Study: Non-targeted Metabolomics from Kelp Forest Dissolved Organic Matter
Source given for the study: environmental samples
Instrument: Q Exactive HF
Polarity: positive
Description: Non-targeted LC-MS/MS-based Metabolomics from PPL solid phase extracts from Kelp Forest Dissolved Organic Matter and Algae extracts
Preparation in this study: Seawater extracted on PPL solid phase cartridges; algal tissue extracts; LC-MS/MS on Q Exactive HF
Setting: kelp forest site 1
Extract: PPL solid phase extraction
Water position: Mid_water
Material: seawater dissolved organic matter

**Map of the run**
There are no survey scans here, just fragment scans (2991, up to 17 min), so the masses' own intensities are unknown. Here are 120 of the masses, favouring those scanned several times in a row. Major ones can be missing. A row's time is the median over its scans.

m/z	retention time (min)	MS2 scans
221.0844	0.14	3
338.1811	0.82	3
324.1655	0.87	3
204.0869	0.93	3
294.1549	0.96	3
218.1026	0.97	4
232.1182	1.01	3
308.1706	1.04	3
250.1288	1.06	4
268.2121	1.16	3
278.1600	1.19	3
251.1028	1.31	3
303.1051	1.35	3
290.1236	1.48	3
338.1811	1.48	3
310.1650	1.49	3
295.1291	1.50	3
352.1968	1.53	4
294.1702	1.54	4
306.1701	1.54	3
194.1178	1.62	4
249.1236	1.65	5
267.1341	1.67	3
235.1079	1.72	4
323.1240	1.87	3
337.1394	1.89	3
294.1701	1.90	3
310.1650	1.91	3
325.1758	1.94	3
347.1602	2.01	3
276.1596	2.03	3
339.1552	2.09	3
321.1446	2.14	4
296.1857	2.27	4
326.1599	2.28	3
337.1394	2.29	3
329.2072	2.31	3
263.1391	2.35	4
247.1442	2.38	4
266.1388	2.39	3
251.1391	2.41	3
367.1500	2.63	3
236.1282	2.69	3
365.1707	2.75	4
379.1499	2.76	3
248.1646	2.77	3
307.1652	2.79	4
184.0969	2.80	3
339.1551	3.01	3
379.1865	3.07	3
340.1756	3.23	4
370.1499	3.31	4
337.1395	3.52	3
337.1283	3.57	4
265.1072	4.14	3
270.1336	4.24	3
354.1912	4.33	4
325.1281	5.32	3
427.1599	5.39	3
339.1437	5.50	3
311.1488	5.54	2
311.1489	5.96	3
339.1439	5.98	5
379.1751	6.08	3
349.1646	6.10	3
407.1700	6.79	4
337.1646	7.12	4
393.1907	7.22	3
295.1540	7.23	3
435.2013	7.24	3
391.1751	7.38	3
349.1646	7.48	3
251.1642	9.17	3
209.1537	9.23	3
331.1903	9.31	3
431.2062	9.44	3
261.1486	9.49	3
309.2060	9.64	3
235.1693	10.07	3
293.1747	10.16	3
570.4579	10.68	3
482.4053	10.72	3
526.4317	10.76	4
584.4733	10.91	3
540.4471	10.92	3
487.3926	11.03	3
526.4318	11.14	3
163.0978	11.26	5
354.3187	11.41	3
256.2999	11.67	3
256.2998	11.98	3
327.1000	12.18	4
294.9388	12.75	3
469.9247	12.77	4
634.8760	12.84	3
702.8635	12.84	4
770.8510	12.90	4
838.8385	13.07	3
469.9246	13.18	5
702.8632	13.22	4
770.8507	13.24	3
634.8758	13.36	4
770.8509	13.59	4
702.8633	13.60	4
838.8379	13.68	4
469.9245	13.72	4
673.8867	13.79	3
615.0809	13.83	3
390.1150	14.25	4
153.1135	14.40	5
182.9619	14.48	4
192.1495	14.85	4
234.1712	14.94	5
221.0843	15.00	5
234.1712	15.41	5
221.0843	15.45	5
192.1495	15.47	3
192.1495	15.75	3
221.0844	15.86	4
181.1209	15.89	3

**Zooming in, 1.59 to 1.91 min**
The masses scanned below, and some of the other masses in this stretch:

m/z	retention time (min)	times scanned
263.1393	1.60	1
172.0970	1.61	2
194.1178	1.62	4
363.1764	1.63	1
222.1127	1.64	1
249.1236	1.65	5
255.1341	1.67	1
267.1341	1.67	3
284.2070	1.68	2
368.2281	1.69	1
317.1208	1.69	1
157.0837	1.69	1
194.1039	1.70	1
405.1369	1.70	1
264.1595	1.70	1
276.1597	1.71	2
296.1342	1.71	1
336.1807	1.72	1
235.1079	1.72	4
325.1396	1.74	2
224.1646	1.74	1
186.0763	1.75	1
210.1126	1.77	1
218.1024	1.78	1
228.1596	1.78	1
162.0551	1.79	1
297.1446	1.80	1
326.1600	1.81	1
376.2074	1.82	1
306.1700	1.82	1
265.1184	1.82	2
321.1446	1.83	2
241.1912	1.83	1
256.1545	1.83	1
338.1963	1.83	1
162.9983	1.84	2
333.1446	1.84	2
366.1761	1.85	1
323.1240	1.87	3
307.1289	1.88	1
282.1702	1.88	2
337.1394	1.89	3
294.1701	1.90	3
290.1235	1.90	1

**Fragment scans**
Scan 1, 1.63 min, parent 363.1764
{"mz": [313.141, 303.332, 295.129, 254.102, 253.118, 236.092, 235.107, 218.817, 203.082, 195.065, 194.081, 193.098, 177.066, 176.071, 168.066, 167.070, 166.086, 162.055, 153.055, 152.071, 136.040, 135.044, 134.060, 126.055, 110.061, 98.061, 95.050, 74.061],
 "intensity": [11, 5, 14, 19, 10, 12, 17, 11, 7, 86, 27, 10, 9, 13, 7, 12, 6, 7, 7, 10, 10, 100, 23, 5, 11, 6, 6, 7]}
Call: Ion C15H27N2O8+, likely [M+H]+ of C15H26N2O8; structure open. Estimated probability 0.94. Likely class: Organooxygen compounds.
Chance of each structure for C15H26N2O8 [M+H]+: COC(=O)C1(OC)CC(O)C(NC(C)=O)C(C(NC(C)=O)C(C)O)O1 (in silico) 14% | something else 86%
Fragment ions: 74.061 = C3H8NO+ | 95.050 = C6H7O+ | 98.061 = C5H8NO+ | 110.061 = C6H8NO+ | 126.055 = C6H8NO2+ | 134.060 = C8H8NO+ | 135.044 = C8H7O2+ | 136.040 = C7H6NO2+ | 152.071 = C8H10NO2+ | 153.055 = C8H9O3+ | 162.055 = C9H8NO2+ | 166.086 = C9H12NO2+ | 167.070 = C9H11O3+ | 168.066 = C8H10NO3+ | 176.071 = C10H10NO2+ | 177.066 = C9H9N2O2+ | 193.098 = C10H13N2O2+ | 194.081 = C10H12NO3+ | 195.065 = C10H11O4+ | 236.092 = C12H14NO4+ | 253.118 = C12H17N2O4+ | 295.129 = C14H19N2O5+ | 313.141 = C14H21N2O6+

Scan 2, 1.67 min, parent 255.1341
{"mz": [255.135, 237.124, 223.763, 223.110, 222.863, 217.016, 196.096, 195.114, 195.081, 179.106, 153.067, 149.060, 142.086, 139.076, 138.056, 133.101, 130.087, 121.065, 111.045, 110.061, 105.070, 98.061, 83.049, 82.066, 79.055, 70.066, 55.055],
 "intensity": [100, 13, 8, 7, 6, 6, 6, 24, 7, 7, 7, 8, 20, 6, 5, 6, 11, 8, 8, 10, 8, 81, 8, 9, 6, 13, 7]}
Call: Ion formula C12H19N2O4+; adduct and structure open. Estimated probability 1.00. Likely class: Carboxylic acids and derivatives.
Chance of each structure for C12H18N2O4 [M+H]+: COC(=O)C1CCCN1C(=O)C1CCCC(=O)N1 27% | something else 73%
Fragment ions: 55.055 = C4H7+ | 70.066 = C4H8N+ | 79.055 = C6H7+ | 82.066 = C5H8N+ | 83.049 = C5H7O+ | 98.061 = C5H8NO+ | 105.070 = C8H9+ | 110.061 = C6H8NO+ | 111.045 = C6H7O2+ | 121.065 = C8H9O+ | 130.087 = C6H12NO2+ | 133.101 = C10H13+ | 139.076 = C8H11O2+ | 142.086 = C7H12NO2+ | 149.060 = C9H9O2+ | 153.067 = C7H9N2O2+ | 195.114 = C10H15N2O2+ (C2H4O2 lost) | 237.124 = C12H17N2O3+ (H2O lost) | 255.135 = C12H19N2O4+ precursor

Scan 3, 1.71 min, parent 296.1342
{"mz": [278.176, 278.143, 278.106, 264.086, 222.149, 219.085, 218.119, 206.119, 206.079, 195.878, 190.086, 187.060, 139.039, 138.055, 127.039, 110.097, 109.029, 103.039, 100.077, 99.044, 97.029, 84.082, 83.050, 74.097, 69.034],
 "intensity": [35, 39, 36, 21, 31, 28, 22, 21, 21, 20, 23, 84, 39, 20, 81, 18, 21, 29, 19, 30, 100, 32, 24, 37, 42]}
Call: Best ion formula, uncertain: C11H22NO8+. Estimated probability 0.57.
Chance of each structure for C11H18O8 [M+NH4]+: COC1C(O)C(CO)OC(OC(C)=O)C1OC(C)=O 9% | COC1OC(CO)C(O)C(OC(C)=O)C1OC(C)=O 7% | methyl 4,6-di-O-acetyl-galactoside, COC1OC(COC(C)=O)C(OC(C)=O)C(O)C1O 6% | COC1OC(COC(C)=O)C(O)C2(O)C(O)COC12 6% | COC1C(COC(C)=O)OC(O)C(OC(C)=O)C1O 5% | something else 67%
Fragment ions: 69.034 = C4H5O+ | 74.097 = C4H12N+ | 83.050 = C5H7O+ | 84.082 = C5H10N+ | 97.029 = C5H5O2+ | 99.044 = C5H7O2+ | 100.077 = C5H10NO+ | 103.039 = C4H7O3+ | 109.029 = C6H5O2+ | 110.097 = C7H12N+ | 127.039 = C6H7O3+ | 138.055 = C7H8NO2+ | 139.039 = C7H7O3+ | 187.060 = C8H11O5+

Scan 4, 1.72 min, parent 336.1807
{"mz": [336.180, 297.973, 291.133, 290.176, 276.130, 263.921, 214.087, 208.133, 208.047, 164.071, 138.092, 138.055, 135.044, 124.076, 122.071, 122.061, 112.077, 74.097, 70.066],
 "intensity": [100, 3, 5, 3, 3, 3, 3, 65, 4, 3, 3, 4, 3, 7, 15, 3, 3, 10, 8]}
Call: Best ion formula, uncertain: C18H26NO5+. Estimated probability 0.65.
Fragment ions: 70.066 = C4H8N+ | 74.097 = C4H12N+ | 124.076 = C7H10NO+ | 135.044 = C8H7O2+ | 138.055 = C7H8NO2+ | 138.092 = C8H12NO+ | 164.071 = C9H10NO2+ | 208.133 = C12H18NO2+ | 290.176 = C17H24NO3+ (CH2O2 lost) | 336.180 = C18H26NO5+ precursor

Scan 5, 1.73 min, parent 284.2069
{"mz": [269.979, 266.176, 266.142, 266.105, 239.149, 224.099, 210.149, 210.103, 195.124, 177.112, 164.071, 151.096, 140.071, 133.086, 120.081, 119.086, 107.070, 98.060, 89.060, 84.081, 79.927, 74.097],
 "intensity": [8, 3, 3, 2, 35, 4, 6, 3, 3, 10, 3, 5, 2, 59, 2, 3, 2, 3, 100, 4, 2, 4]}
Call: Ion C12H30NO6+, likely [M+NH4]+ of C12H26O6; structure open. Estimated probability 0.89. Likely class: Organooxygen compounds.
Chance of each structure for C12H26O6 [M+NH4]+: 3,6,9,12,15-Pentaoxaheptadecan-1-ol, CCOCCOCCOCCOCCOCCO 41% | something else 59%
Fragment ions: 89.060 = C4H9O2+ | 133.086 = C6H13O3+ | 151.096 = C6H15O4+ | 239.149 = C10H23O6+ (C2H7N lost)

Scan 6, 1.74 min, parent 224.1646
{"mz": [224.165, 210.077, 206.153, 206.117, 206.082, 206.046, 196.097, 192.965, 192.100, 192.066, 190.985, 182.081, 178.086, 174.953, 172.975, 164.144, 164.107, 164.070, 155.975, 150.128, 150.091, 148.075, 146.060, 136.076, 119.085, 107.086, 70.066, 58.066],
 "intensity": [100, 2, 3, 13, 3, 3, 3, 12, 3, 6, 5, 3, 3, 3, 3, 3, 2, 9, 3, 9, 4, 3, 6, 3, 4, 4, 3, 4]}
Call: Best ion formula, uncertain: C13H22NO2+. This scan alone may not settle the call.

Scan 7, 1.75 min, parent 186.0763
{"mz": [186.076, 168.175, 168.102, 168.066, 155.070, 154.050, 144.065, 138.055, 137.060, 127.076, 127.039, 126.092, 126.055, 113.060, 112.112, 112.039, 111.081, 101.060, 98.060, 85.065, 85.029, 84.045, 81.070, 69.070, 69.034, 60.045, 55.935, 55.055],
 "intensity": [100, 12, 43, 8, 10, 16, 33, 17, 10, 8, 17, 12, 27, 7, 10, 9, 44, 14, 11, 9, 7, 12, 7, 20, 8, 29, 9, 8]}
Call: Ion formula C8H12NO4+; adduct and structure open. Estimated probability 1.00.
Fragment ions: 55.055 = C4H7+ | 60.045 = C2H6NO+ | 69.034 = C4H5O+ | 69.070 = C5H9+ | 81.070 = C6H9+ | 84.045 = C4H6NO+ | 85.029 = C4H5O2+ | 85.065 = C5H9O+ | 98.060 = C5H8NO+ (C3H4O3 lost) | 101.060 = C5H9O2+ (C3H3NO2 lost) | 111.081 = C7H11O+ (CHNO3 lost) | 112.039 = C5H6NO2+ (C3H6O2 lost) | 113.060 = C6H9O2+ (C2H3NO2 lost) | 126.055 = C6H8NO2+ (C2H4O2 lost) | 127.039 = C6H7O3+ (C2H5NO lost) | 127.076 = C7H11O2+ (CHNO2 lost) | 138.055 = C7H8NO2+ (CH4O2 lost) | 144.065 = C6H10NO3+ (C2H2O lost) | 154.050 = C7H8NO3+ (CH4O lost) | 168.066 = C8H10NO3+ (H2O lost) | 186.076 = C8H12NO4+ precursor

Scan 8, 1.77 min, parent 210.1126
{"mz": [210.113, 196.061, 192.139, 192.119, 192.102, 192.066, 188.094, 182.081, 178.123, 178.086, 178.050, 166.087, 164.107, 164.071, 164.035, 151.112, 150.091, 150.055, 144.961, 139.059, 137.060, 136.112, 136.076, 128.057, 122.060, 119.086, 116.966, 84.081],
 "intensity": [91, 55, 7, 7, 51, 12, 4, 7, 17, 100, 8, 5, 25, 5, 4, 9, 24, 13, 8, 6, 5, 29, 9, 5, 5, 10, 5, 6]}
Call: Ion formula C11H16NO3+; adduct and structure open. This scan alone may not settle the call. Estimated probability 0.97.
Fragment ions: 84.081 = C5H10N+ | 119.086 = C9H11+ (C2H5NO3 lost) | 122.060 = C7H8NO+ (C4H8O2 lost) | 136.076 = C8H10NO+ (C3H6O2 lost) | 136.112 = C9H14N+ (C2H2O3 lost) | 137.060 = C8H9O2+ (C3H7NO lost) | 150.055 = C8H8NO2+ (C3H8O lost) | 150.091 = C9H12NO+ (C2H4O2 lost) | 151.112 = C10H15O+ (CHNO2 lost) | 164.071 = C9H10NO2+ (C2H6O lost) | 164.107 = C10H14NO+ (CH2O2 lost) | 166.087 = C9H12NO2+ (C2H4O lost) | 178.086 = C10H12NO2+ (CH4O lost) | 182.081 = C9H12NO3+ (C2H4 lost) | 192.102 = C11H14NO2+ (H2O lost) | 210.113 = C11H16NO3+ precursor

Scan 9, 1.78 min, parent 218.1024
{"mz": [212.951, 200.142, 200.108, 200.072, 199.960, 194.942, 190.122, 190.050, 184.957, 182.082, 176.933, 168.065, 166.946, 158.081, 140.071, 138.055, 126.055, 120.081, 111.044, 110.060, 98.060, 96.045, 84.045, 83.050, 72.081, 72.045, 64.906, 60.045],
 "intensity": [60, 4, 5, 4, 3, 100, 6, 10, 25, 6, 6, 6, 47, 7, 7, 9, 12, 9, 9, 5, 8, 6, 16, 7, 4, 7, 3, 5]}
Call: Ion formula C9H16NO5+; adduct and structure open. Some main peaks are unassigned, so the spectrum may be mixed.

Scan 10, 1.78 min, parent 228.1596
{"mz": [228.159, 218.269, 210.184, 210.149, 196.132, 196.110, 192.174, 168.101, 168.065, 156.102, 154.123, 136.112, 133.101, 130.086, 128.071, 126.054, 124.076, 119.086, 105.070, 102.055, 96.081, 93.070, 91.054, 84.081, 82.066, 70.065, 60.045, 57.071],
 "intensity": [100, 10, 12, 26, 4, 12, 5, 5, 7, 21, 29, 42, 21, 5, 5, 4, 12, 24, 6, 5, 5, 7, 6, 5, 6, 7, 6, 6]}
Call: Ion C12H22NO3+, likely [M+H]+ of C12H21NO3; structure open. Estimated probability 0.91.
Fragment ions: 57.071 = C4H9+ | 60.045 = C2H6NO+ | 70.065 = C4H8N+ | 82.066 = C5H8N+ | 84.081 = C5H10N+ | 91.054 = C7H7+ | 93.070 = C7H9+ | 96.081 = C6H10N+ | 102.055 = C4H8NO2+ | 105.070 = C8H9+ | 119.086 = C9H11+ | 124.076 = C7H10NO+ | 128.071 = C6H10NO2+ | 130.086 = C6H12NO2+ (C6H10O lost) | 133.101 = C10H13+ | 136.112 = C9H14N+ (C3H8O3 lost) | 154.123 = C9H16NO+ (C3H6O2 lost) | 156.102 = C8H14NO2+ (C4H8O lost) | 196.110 = C11H16O3+• | 210.149 = C12H20NO2+ (H2O lost) | 228.159 = C12H22NO3+ precursor

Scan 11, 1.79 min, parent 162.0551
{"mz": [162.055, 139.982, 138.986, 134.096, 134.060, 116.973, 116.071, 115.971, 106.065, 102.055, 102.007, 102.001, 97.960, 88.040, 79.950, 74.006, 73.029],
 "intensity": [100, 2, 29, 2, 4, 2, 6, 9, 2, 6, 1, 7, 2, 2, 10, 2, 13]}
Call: Best ion formula, uncertain: C9H8NO2+.

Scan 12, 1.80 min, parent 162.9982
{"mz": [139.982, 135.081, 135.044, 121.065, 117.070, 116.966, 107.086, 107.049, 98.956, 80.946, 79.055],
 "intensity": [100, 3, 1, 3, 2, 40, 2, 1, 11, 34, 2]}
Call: Likely inorganic or metal-containing ion. Estimated probability 0.80.

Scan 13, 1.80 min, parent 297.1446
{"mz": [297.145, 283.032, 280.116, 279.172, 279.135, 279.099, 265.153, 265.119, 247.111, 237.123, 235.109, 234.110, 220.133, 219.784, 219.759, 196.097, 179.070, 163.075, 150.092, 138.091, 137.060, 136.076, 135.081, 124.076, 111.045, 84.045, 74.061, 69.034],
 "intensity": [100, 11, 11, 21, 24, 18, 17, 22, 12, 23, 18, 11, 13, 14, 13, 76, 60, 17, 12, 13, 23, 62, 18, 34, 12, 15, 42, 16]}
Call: Ion C14H21N2O5+, likely [M+H]+ of C14H20N2O5; structure open. Estimated probability 0.93. Likely class: Carboxylic acids and derivatives.
Fragment ions: 69.034 = C4H5O+ | 74.061 = C3H8NO+ | 84.045 = C4H6NO+ | 111.045 = C6H7O2+ | 124.076 = C7H10NO+ | 135.081 = C9H11O+ | 136.076 = C8H10NO+ | 137.060 = C8H9O2+ | 138.091 = C8H12NO+ | 150.092 = C9H12NO+ | 163.075 = C10H11O2+ | 179.070 = C10H11O3+ | 196.097 = C10H14NO3+ | 220.133 = C13H18NO2+ (CH3NO3 lost) | 235.109 = C12H15N2O3+ (C2H6O2 lost) | 265.119 = C13H17N2O4+ (CH4O lost) | 279.135 = C14H19N2O4+ (H2O lost) | 297.145 = C14H21N2O5+ precursor

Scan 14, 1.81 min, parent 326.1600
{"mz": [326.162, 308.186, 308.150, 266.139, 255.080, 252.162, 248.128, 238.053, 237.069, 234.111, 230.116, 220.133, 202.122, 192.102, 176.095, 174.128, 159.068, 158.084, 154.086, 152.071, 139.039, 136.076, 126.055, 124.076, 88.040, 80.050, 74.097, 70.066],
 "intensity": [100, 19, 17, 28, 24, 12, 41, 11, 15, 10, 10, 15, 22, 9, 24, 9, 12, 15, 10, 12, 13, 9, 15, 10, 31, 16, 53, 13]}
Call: Ion C16H24NO6+, likely [M+H]+ of C16H23NO6; structure open. Estimated probability 0.77.
Fragment ions: 70.066 = C4H8N+ | 74.097 = C4H12N+ | 80.050 = C5H6N+ | 88.040 = C3H6NO2+ | 124.076 = C7H10NO+ | 126.055 = C6H8NO2+ | 136.076 = C8H10NO+ | 139.039 = C7H7O3+ | 152.071 = C8H10NO2+ | 154.086 = C8H12NO2+ | 159.068 = C10H9NO+• | 174.128 = C12H16N+ | 192.102 = C11H14NO2+ | 202.122 = C13H16NO+ | 220.133 = C13H18NO2+ | 248.128 = C14H18NO3+ (C2H6O3 lost) | 266.139 = C14H20NO4+ (C2H4O2 lost) | 308.150 = C16H22NO5+ (H2O lost) | 326.162 = C16H24NO6+ precursor

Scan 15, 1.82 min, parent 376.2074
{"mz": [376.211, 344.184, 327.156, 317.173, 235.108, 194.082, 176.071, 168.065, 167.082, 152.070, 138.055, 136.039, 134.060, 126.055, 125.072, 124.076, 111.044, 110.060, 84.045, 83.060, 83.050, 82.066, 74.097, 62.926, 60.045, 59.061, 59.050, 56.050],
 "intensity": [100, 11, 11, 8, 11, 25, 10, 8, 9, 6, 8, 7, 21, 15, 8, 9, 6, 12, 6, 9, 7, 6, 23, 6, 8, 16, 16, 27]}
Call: Fragments with one fitting formula: 167.082 C8H11N2O2+, 138.055 C7H8NO2+, 126.055 C6H8NO2+, 125.072 C6H9N2O+, 124.076 C7H10NO+, 111.044 C6H7O2+, 110.060 C6H8NO+, 84.045 C4H6NO+, 83.060 C4H7N2+, 83.050 C5H7O+, 82.066 C5H8N+, 74.097 C4H12N+, 60.045 C2H6NO+.

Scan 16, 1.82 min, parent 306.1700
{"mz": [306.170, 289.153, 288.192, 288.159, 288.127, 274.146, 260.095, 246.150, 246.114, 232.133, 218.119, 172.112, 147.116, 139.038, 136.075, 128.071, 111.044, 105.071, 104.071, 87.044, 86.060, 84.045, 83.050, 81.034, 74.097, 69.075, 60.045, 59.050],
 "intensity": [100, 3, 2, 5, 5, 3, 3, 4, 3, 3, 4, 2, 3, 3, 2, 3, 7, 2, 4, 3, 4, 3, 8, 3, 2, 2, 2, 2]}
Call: Ion formula C17H24NO4+; adduct and structure open. Estimated probability 0.96.
Fragment ions: 59.050 = C3H7O+ | 60.045 = C2H6NO+ | 74.097 = C4H12N+ | 81.034 = C5H5O+ | 83.050 = C5H7O+ | 84.045 = C4H6NO+ | 86.060 = C4H8NO+ | 87.044 = C4H7O2+ | 104.071 = C4H10NO2+ | 105.071 = C8H9+ | 111.044 = C6H7O2+ | 128.071 = C6H10NO2+ | 136.075 = C8H10NO+ | 139.038 = C7H7O3+ | 147.116 = C11H15+ | 172.112 = C12H14N+ | 218.119 = C13H16NO2+ (C4H8O2 lost) | 232.133 = C14H18NO2+ (C3H6O2 lost) | 246.114 = C14H16NO3+ (C3H8O lost) | 246.150 = C15H20NO2+ (C2H4O2 lost) | 288.159 = C17H22NO3+ (H2O lost) | 306.170 = C17H24NO4+ precursor

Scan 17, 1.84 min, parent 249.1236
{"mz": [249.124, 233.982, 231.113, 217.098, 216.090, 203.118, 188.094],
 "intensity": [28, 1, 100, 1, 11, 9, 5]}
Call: Ion formula C13H17N2O3+; adduct and structure open. Estimated probability 1.00.
Fragment ions: 203.118 = C12H15N2O+ (CH2O2 lost) | 216.090 = C12H12N2O2+• | 231.113 = C13H15N2O2+ (H2O lost) | 249.124 = C13H17N2O3+ precursor

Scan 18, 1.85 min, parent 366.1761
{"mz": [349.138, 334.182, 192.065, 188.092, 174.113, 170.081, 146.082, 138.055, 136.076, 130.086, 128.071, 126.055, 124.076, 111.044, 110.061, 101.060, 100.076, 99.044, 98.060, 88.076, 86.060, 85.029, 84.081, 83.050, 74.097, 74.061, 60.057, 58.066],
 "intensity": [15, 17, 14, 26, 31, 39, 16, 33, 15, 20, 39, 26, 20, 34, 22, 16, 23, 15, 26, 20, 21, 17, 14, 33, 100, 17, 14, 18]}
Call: Ion C15H28NO9+, likely [M+H]+ of C15H27NO9; structure open. Estimated probability 0.94. Likely class: Organooxygen compounds.
Fragment ions: 58.066 = C3H8N+ | 74.061 = C3H8NO+ | 74.097 = C4H12N+ | 83.050 = C5H7O+ | 84.081 = C5H10N+ | 85.029 = C4H5O2+ | 86.060 = C4H8NO+ | 88.076 = C4H10NO+ | 98.060 = C5H8NO+ | 99.044 = C5H7O2+ | 100.076 = C5H10NO+ | 101.060 = C5H9O2+ | 110.061 = C6H8NO+ | 111.044 = C6H7O2+ | 124.076 = C7H10NO+ | 126.055 = C6H8NO2+ | 128.071 = C6H10NO2+ | 130.086 = C6H12NO2+ | 136.076 = C8H10NO+ | 138.055 = C7H8NO2+ | 146.082 = C6H12NO3+ | 170.081 = C8H12NO3+ | 174.113 = C8H16NO3+ | 188.092 = C8H14NO4+ | 192.065 = C10H10NO3+

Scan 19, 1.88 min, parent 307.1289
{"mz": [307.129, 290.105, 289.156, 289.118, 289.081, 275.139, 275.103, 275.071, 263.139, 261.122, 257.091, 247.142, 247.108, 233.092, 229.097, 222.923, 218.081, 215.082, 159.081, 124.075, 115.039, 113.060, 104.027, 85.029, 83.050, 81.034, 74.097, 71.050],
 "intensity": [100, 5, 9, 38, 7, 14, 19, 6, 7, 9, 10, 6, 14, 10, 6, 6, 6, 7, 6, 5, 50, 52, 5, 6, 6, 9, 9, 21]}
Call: Ion formula C15H19N2O5+; adduct and structure open. Estimated probability 0.99.
Fragment ions: 71.050 = C4H7O+ | 74.097 = C4H12N+ | 81.034 = C5H5O+ | 83.050 = C5H7O+ | 85.029 = C4H5O2+ | 104.027 = C7H4O+• | 113.060 = C6H9O2+ | 115.039 = C5H7O3+ | 124.075 = C7H10NO+ | 159.081 = C11H11O+ | 215.082 = C12H11N2O2+ (C3H8O3 lost) | 218.081 = C12H12NO3+ (C3H7NO2 lost) | 229.097 = C13H13N2O2+ (C2H6O3 lost) | 233.092 = C12H13N2O3+ (C3H6O2 lost) | 247.108 = C13H15N2O3+ (C2H4O2 lost) | 263.139 = C14H19N2O3+ (CO2 lost) | 275.103 = C14H15N2O4+ (CH4O lost) | 307.129 = C15H19N2O5+ precursor

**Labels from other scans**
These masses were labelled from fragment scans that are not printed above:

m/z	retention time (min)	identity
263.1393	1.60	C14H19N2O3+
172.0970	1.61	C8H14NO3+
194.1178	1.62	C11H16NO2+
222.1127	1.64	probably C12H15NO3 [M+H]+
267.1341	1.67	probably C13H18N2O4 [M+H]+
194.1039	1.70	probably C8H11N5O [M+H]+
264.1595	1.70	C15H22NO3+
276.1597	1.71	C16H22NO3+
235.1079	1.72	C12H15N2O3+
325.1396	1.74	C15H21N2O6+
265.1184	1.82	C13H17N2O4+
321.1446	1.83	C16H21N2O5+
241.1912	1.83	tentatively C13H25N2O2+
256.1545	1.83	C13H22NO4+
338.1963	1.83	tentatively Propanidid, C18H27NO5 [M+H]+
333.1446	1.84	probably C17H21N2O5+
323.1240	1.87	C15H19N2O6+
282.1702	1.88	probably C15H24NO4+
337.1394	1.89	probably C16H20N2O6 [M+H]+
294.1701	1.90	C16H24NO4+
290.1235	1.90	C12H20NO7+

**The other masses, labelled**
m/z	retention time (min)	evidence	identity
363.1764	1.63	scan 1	probably C15H26N2O8 [M+H]+
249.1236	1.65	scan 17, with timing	probably [M+H-H2O]+ of the molecule that gives 267.1341 (C13H18N2O4)
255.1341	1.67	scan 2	C12H19N2O4+
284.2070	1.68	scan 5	probably C12H26O6 [M+NH4]+, in a PEG-type series, so probably a contaminant
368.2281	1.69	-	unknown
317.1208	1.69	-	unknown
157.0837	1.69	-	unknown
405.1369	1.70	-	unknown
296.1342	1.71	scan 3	tentatively C11H22NO8+
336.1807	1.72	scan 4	tentatively C18H26NO5+
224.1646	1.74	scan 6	tentatively C13H22NO2+
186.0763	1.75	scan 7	C8H12NO4+
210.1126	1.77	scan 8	probably C11H16NO3+
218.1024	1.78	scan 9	probably C9H16NO5+ (the spectrum may be mixed)
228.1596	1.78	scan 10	probably C12H21NO3 [M+H]+
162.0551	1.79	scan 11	tentatively C9H8NO2+
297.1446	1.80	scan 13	probably C14H20N2O5 [M+H]+
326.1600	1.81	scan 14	probably C16H23NO6 [M+H]+
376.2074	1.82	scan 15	unknown
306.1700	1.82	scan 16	C17H24NO4+
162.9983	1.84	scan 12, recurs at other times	probably an inorganic or metal-containing ion (perhaps background, or a peak's tail)
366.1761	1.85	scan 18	probably C15H27NO9 [M+H]+
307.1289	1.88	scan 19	C15H19N2O5+

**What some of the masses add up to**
- At 1.67 min, 2 masses probably come from one molecule, C13H18N2O4: 267.1341 [M+H]+ and 249.1236 [M+H-H2O]+.